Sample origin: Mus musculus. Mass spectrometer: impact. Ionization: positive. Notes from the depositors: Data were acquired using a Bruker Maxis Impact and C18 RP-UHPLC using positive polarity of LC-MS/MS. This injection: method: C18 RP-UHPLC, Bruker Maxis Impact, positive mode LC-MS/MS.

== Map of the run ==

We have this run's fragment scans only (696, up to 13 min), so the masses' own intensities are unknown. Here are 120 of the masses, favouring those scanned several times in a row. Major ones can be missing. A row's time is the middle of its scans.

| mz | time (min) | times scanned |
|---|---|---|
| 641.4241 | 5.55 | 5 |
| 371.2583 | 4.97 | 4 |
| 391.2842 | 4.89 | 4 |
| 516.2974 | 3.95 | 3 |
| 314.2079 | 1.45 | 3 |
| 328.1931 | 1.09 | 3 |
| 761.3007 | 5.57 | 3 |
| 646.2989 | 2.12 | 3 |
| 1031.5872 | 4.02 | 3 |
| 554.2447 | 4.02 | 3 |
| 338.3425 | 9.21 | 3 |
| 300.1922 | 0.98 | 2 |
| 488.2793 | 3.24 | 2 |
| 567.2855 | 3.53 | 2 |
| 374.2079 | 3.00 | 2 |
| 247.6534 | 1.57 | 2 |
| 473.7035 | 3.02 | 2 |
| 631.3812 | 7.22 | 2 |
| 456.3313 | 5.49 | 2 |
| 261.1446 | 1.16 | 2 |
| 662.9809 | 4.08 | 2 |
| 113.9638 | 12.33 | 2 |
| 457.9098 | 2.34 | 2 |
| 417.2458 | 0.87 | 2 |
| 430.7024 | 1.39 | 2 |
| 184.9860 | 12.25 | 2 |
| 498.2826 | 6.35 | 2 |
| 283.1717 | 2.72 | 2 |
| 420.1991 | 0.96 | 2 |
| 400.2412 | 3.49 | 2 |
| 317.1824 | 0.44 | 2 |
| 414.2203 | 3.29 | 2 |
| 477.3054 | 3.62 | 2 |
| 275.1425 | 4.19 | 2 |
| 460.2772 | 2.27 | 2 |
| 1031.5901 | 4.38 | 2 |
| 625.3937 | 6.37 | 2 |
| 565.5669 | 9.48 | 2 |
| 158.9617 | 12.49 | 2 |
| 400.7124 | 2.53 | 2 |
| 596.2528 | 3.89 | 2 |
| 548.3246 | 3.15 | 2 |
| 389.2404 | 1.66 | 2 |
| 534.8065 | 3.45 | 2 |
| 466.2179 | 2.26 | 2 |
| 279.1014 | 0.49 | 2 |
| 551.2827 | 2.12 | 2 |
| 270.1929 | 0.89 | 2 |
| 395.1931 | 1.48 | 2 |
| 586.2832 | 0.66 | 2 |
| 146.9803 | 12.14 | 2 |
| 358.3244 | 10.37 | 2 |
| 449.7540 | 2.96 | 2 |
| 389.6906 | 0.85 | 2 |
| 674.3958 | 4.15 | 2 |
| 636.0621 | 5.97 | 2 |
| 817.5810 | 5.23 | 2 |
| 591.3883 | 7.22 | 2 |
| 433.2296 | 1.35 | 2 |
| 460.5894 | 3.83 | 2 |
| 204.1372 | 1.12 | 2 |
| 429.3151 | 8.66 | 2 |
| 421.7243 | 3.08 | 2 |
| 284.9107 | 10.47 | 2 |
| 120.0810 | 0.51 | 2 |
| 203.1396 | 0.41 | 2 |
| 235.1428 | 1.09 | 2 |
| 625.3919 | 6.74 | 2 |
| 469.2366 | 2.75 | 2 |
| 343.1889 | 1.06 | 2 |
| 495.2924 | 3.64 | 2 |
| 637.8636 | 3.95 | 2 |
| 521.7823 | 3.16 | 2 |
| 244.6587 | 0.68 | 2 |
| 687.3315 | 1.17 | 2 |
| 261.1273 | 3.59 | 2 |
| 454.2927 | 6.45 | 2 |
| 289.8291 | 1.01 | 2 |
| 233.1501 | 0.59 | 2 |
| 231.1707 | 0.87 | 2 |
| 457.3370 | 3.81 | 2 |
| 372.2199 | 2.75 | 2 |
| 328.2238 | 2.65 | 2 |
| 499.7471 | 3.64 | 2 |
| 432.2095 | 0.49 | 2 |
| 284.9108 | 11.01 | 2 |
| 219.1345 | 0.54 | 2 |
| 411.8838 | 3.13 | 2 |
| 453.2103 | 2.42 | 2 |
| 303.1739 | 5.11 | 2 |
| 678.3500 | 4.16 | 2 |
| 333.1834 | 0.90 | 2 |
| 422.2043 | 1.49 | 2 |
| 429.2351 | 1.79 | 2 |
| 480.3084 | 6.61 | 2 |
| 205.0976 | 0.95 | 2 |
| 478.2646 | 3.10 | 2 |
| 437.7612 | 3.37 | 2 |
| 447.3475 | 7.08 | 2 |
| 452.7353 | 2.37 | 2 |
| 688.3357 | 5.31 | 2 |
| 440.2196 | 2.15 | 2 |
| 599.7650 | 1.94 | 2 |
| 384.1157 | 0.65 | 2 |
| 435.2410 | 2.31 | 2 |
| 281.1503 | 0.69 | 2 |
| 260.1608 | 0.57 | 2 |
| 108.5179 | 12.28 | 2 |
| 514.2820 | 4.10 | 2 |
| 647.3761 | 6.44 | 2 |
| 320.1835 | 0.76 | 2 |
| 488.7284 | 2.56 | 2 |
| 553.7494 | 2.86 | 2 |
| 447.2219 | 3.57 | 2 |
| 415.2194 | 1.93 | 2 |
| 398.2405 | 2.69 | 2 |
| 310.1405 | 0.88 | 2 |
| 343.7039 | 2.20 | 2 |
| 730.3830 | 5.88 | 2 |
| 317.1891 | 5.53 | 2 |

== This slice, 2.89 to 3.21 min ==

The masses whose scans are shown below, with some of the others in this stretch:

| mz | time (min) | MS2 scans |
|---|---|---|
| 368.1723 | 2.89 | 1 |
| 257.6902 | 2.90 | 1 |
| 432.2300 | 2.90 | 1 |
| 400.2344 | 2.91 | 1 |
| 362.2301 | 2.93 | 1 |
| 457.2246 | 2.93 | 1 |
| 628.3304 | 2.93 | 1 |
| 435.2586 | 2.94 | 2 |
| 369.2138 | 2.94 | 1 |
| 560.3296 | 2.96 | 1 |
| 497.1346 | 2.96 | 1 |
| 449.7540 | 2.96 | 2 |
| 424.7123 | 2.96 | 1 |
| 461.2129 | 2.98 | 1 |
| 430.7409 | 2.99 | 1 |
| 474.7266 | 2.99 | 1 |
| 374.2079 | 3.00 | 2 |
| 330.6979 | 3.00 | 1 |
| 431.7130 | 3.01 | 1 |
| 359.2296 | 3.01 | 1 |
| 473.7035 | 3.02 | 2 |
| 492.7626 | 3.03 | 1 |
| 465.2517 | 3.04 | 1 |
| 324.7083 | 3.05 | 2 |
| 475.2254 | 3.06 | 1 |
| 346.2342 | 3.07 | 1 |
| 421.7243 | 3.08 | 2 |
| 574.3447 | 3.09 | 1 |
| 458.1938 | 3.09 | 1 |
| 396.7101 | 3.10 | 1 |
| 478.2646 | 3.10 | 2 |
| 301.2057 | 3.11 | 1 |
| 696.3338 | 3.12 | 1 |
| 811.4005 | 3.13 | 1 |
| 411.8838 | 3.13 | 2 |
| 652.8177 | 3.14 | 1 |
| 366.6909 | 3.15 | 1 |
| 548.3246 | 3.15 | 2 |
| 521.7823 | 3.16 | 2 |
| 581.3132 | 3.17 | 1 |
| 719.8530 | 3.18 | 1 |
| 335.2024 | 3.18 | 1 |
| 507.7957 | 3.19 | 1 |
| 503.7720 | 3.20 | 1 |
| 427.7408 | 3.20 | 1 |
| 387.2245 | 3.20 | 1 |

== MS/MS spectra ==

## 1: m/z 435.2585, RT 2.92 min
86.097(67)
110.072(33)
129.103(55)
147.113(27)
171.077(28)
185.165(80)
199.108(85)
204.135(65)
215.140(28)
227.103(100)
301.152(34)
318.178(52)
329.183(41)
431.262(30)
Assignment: Small ions: 86.097 C5H12N+.

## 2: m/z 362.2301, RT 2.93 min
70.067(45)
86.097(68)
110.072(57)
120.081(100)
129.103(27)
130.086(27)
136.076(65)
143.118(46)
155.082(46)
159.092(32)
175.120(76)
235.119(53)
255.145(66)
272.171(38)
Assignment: Small ions: 159.092 C10H11N2+, 86.097 C5H12N+.

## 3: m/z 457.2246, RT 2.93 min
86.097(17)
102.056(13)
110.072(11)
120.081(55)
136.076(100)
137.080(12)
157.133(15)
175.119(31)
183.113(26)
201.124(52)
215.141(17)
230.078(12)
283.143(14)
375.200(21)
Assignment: Small ions: 102.056 C4H8NO2+, 86.097 C5H12N+.

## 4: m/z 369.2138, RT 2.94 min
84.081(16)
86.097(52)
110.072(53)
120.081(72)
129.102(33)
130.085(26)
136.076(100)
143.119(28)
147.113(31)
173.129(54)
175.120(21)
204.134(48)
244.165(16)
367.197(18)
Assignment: Best ion formula, uncertain: C17H29N4O5+. Estimated probability 0.69.
Peaks:
  m/z 84.081 C5H10N+
  m/z 86.097 C5H12N+
  m/z 110.072 C5H8N3+
  m/z 143.119 C7H15N2O+
  m/z 173.129 C8H17N2O2+ (C9H12N2O3 lost)
  m/z 204.134 C8H18N3O3+ (C9H11NO2 lost)
  m/z 244.165 C11H22N3O3+ (C6H7NO2 lost)

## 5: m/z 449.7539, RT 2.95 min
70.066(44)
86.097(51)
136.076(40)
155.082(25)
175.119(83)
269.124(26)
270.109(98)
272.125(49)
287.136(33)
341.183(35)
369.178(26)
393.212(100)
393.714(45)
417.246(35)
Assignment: Small ions: 86.097 C5H12N+, 70.066 C4H8N+.

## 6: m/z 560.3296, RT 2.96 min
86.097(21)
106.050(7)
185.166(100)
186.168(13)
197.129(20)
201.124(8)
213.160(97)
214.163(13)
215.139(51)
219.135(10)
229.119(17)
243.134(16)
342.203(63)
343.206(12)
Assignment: Tentatively CCC(C)C(NC(=O)C(NC(=O)C(CC(C)C)NC(=O)C(N)CCC(=O)O)C(C)C)C(=O)NC(CO)C(=O)O or a related isomer (C25H45N5O9, [M+H]+). Estimated probability 0.52.
Peaks:
  m/z 86.097 C5H12N+
  m/z 106.050 C3H8NO3+
  m/z 185.166 C10H21N2O+
  m/z 197.129 C10H17N2O2+
  m/z 201.124 C9H17N2O3+
  m/z 213.160 C11H21N2O2+
  m/z 215.139 C10H19N2O3+
  m/z 219.135 C9H19N2O4+
  m/z 229.119 C10H17N2O4+
  m/z 243.134 C11H19N2O4+
  m/z 342.203 C16H28N3O5+

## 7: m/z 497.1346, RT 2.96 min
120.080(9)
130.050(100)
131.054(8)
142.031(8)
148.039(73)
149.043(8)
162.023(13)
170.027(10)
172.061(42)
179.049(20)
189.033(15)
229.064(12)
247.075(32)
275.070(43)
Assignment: C20H25N4O9S+; most likely C20H24N4O9S as [M+H]+. No structure assigned. Estimated probability 0.80. Likely class: Carboxylic acids and derivatives.
Peaks:
  m/z 130.050 C5H8NO3+
  m/z 142.031 C6H8NOS+
  m/z 148.039 C8H6NO2+
  m/z 162.023 C5H8NO3S+
  m/z 170.027 C7H8NO2S+
  m/z 172.061 C7H10NO4+
Chance of each structure for C20H24N4O9S [M+H]+:
  CC(=O)NC(CCC(=O)NC(CSC(=O)c1ccccc1NC=O)C(=O)NCC(=O)O)C(=O)O (in silico): 0.10
  other: 0.90

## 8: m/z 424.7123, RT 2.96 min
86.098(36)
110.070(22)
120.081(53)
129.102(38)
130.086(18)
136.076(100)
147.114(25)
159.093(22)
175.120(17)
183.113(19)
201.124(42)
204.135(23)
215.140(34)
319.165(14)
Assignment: Unknown.

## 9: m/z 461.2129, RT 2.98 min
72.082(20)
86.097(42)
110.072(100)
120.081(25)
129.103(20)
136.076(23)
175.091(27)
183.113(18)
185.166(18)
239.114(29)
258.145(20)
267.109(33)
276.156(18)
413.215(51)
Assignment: Small ions: 86.097 C5H12N+, 72.082 C4H10N+.

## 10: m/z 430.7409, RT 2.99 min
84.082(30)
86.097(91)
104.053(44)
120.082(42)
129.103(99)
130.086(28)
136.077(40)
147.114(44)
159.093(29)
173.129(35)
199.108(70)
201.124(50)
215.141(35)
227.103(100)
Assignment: Small ions: 86.097 C5H12N+, 84.082 C5H10N+.

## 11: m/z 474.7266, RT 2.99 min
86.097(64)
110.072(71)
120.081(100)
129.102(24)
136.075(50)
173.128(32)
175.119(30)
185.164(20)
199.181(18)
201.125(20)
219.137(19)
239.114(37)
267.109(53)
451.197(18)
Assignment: Small ions: 86.097 C5H12N+.

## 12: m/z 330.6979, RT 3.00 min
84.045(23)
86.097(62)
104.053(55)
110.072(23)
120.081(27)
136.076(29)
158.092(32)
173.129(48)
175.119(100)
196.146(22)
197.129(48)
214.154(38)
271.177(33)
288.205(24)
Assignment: Small ions: 86.097 C5H12N+, 84.045 C4H6NO+.

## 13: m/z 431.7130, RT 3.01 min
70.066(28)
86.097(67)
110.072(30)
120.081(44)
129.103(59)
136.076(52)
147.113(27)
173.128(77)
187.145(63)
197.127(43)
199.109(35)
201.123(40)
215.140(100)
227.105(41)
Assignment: Small ions: 86.097 C5H12N+, 70.066 C4H8N+.

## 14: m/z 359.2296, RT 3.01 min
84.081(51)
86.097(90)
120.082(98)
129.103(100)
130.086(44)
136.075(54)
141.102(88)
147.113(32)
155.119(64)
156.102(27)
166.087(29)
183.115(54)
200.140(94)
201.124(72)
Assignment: Tentatively Asn-Ile-Leu, CCC(C)C(NC(=O)C(N)CC(N)=O)C(=O)NC(CC(C)C)C(=O)O or a related isomer (C16H30N4O5, [M+H]+). Estimated probability 0.52. Likely class: Polypeptides.
Peaks:
  m/z 84.081 C5H10N+
  m/z 86.097 C5H12N+
  m/z 130.086 C6H12NO2+
  m/z 141.102 C7H13N2O+
  m/z 156.102 C8H14NO2+
  m/z 200.140 C9H18N3O2+ (C7H13NO3 lost)
  m/z 201.124 C9H17N2O3+ (C7H14N2O2 lost)

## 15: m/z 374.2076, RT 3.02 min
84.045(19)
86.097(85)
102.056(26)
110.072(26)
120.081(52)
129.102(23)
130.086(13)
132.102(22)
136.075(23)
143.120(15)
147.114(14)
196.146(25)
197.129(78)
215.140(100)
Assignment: Small ions: 102.056 C4H8NO2+, 86.097 C5H12N+, 84.045 C4H6NO+. Tentative formulas, best first: C20H28N3O4+, score 0.42.

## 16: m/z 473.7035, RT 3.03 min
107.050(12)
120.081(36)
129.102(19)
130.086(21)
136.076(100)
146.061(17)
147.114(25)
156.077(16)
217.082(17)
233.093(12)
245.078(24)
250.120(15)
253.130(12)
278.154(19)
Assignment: Small ions: 107.050 C7H7O+.

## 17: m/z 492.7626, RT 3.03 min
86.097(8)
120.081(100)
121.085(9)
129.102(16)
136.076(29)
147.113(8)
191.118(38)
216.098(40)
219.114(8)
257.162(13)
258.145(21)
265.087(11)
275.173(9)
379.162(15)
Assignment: Small ions: 86.097 C5H12N+.

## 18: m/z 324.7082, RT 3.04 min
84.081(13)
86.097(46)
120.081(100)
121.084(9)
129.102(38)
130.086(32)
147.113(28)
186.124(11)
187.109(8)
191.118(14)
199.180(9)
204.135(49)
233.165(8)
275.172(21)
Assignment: Small ions: 86.097 C5H12N+, 84.081 C5H10N+.

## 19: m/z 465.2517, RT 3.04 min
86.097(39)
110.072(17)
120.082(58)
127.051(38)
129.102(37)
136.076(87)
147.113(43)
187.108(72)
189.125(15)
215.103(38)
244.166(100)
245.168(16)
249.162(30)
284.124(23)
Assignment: Small ions: 86.097 C5H12N+.

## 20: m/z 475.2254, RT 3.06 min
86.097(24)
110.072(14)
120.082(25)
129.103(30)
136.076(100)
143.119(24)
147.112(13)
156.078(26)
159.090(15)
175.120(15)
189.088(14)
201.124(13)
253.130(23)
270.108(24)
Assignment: Small ions: 143.119 C7H15N2O+, 86.097 C5H12N+.

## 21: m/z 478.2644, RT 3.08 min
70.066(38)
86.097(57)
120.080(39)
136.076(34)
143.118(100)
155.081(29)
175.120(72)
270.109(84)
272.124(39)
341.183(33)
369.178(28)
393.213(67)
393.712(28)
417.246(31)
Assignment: Best ion formula, uncertain: C21H37N5NaO6+. Another ion of the same compound would help confirm this. Estimated probability 0.59.
Peaks:
  m/z 70.066 C4H8N+
  m/z 86.097 C5H12N+
  m/z 143.118 C7H15N2O+
  m/z 155.081 C7H11N2O2+
  m/z 417.246 C20H34N4NaO4+ (CH3NO2 lost)

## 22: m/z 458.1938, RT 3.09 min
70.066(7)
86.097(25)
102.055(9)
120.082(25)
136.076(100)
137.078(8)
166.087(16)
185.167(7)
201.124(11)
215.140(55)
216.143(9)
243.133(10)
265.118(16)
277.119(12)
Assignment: Tentatively Tyr-Glu-Phe, NC(Cc1ccc(O)cc1)C(=O)NC(CCC(=O)O)C(=O)NC(Cc1ccccc1)C(=O)O or a related isomer (C23H27N3O7, [M+H]+). Estimated probability 0.62.
Peaks:
  m/z 70.066 C4H8N+
  m/z 86.097 C5H12N+
  m/z 102.055 C4H8NO2+
  m/z 166.087 C9H12NO2+
  m/z 201.124 C9H17N2O3+
  m/z 215.140 C10H19N2O3+
  m/z 243.133 C11H19N2O4+
  m/z 265.118 C13H17N2O4+ (C10H11NO3 lost)
  m/z 277.119 C14H17N2O4+ (C9H11NO3 lost)

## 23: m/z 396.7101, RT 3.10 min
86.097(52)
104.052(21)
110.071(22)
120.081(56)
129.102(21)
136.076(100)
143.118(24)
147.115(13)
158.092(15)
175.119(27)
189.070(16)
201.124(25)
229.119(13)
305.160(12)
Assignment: Small ions: 158.092 C6H12N3O2+, 86.097 C5H12N+.

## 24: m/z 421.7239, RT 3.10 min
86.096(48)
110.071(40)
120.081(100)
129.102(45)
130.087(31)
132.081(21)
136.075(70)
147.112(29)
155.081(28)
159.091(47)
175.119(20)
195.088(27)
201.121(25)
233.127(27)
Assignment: Small ions: 159.091 C10H11N2+, 132.081 C9H10N+, 130.087 C6H12NO2+, 110.071 C5H8N3+, 86.096 C5H12N+.

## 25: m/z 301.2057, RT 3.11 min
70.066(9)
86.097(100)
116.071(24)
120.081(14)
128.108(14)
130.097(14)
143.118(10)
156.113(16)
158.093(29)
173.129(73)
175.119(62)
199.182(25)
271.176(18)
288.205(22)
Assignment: Small ions: 130.097 C5H12N3O+, 86.097 C5H12N+, 70.066 C4H8N+.

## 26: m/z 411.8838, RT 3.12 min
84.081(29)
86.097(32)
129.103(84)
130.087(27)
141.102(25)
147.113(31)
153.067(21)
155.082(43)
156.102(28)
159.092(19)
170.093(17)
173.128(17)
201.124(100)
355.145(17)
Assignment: Small ions: 130.087 C6H12NO2+, 86.097 C5H12N+, 84.081 C5H10N+.

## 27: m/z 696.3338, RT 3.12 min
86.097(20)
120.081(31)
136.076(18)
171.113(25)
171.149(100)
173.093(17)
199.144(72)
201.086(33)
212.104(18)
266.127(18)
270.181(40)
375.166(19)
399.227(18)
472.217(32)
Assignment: Small ions: 86.097 C5H12N+.

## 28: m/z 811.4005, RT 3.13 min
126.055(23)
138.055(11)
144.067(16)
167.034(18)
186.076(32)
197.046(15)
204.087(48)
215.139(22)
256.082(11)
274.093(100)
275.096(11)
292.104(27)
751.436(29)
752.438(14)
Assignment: Small ions: 138.055 C7H8NO2+.

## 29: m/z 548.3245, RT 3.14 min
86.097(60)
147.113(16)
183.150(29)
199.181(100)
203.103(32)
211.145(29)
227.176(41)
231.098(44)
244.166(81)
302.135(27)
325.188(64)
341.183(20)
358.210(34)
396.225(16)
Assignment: Best ion formula, uncertain: C27H50NO8S+. The call may need more than this one scan. Much of the strong signal is not assigned to this ion.

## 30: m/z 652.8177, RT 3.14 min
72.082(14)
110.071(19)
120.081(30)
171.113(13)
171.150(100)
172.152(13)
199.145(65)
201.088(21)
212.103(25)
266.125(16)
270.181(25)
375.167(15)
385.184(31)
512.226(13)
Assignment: Small ions: 171.150 C9H19N2O+, 72.082 C4H10N+.

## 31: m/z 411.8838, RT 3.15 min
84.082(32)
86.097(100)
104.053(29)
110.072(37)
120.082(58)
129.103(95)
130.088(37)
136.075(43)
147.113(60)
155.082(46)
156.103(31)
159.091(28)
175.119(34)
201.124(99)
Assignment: Small ions: 86.097 C5H12N+, 84.082 C5H10N+.

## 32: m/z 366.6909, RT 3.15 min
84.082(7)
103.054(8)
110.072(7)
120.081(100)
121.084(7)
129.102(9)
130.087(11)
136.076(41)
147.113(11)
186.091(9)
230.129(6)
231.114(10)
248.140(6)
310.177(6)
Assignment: Small ions: 130.087 C6H12NO2+, 103.054 C8H7+, 84.082 C5H10N+.

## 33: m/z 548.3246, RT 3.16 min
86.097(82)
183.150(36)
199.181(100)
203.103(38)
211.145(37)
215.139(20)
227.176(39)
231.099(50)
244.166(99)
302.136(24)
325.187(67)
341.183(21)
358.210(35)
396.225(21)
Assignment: Best ion formula, uncertain: C27H50NO8S+. The call may need more than this one scan. Much of the strong signal is not assigned to this ion.

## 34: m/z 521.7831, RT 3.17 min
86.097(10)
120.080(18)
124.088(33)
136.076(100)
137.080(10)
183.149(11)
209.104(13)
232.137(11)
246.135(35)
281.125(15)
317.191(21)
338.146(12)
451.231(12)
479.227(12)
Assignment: Small ions: 86.097 C5H12N+.

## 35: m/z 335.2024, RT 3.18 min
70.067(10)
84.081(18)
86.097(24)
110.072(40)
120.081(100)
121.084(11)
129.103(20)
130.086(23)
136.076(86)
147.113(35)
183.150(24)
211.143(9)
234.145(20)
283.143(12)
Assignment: Small ions: 86.097 C5H12N+, 84.081 C5H10N+.

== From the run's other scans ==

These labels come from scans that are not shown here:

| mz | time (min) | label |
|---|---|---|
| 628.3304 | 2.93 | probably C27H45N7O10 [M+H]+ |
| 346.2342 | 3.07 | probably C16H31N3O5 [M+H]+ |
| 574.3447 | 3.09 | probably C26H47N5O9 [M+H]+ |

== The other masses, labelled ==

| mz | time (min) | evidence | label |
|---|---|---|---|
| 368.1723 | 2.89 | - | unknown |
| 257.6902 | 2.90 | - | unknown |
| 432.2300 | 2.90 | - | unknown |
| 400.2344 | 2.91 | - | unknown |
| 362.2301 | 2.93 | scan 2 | unknown |
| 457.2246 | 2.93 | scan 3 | unknown |
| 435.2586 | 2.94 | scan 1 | unknown |
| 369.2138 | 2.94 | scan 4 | tentatively C17H29N4O5+ |
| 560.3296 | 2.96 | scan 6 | tentatively CCC(C)C(NC(=O)C(NC(=O)C(CC(C)C)NC(=O)C(N)CCC(=O)O)C(C)C)C(=O)NC(CO)C(=O)O or an isomer, C25H45N5O9 [M+H]+ |
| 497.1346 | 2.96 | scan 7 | probably C20H24N4O9S [M+H]+ |
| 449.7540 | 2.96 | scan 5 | unknown |
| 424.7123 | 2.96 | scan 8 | unknown |
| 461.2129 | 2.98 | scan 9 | unknown |
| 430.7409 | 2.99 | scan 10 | unknown |
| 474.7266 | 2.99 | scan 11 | unknown |
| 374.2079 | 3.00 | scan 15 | unknown |
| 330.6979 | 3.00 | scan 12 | unknown |
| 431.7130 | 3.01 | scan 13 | unknown |
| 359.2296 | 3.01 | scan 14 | tentatively Asn-Ile-Leu or an isomer, C16H30N4O5 [M+H]+ |
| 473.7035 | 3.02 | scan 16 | unknown |
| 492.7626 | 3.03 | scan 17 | unknown |
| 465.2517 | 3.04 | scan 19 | unknown |
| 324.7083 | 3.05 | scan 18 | unknown |
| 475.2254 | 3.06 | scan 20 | unknown |
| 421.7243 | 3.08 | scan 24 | unknown |
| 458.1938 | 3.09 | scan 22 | tentatively Tyr-Glu-Phe or an isomer, C23H27N3O7 [M+H]+ |
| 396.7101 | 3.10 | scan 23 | unknown |
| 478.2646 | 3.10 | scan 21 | tentatively C21H37N5NaO6+ |
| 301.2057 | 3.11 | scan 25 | unknown |
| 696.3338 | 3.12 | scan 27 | unknown |
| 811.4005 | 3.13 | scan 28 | unknown |
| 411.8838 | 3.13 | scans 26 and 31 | unknown |
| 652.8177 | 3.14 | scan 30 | unknown |
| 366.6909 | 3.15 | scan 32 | unknown |
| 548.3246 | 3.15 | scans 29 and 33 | tentatively C27H50NO8S+ (the spectrum may be mixed) |
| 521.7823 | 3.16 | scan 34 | unknown |
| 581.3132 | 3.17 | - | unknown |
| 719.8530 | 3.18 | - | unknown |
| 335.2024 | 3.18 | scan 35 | unknown |
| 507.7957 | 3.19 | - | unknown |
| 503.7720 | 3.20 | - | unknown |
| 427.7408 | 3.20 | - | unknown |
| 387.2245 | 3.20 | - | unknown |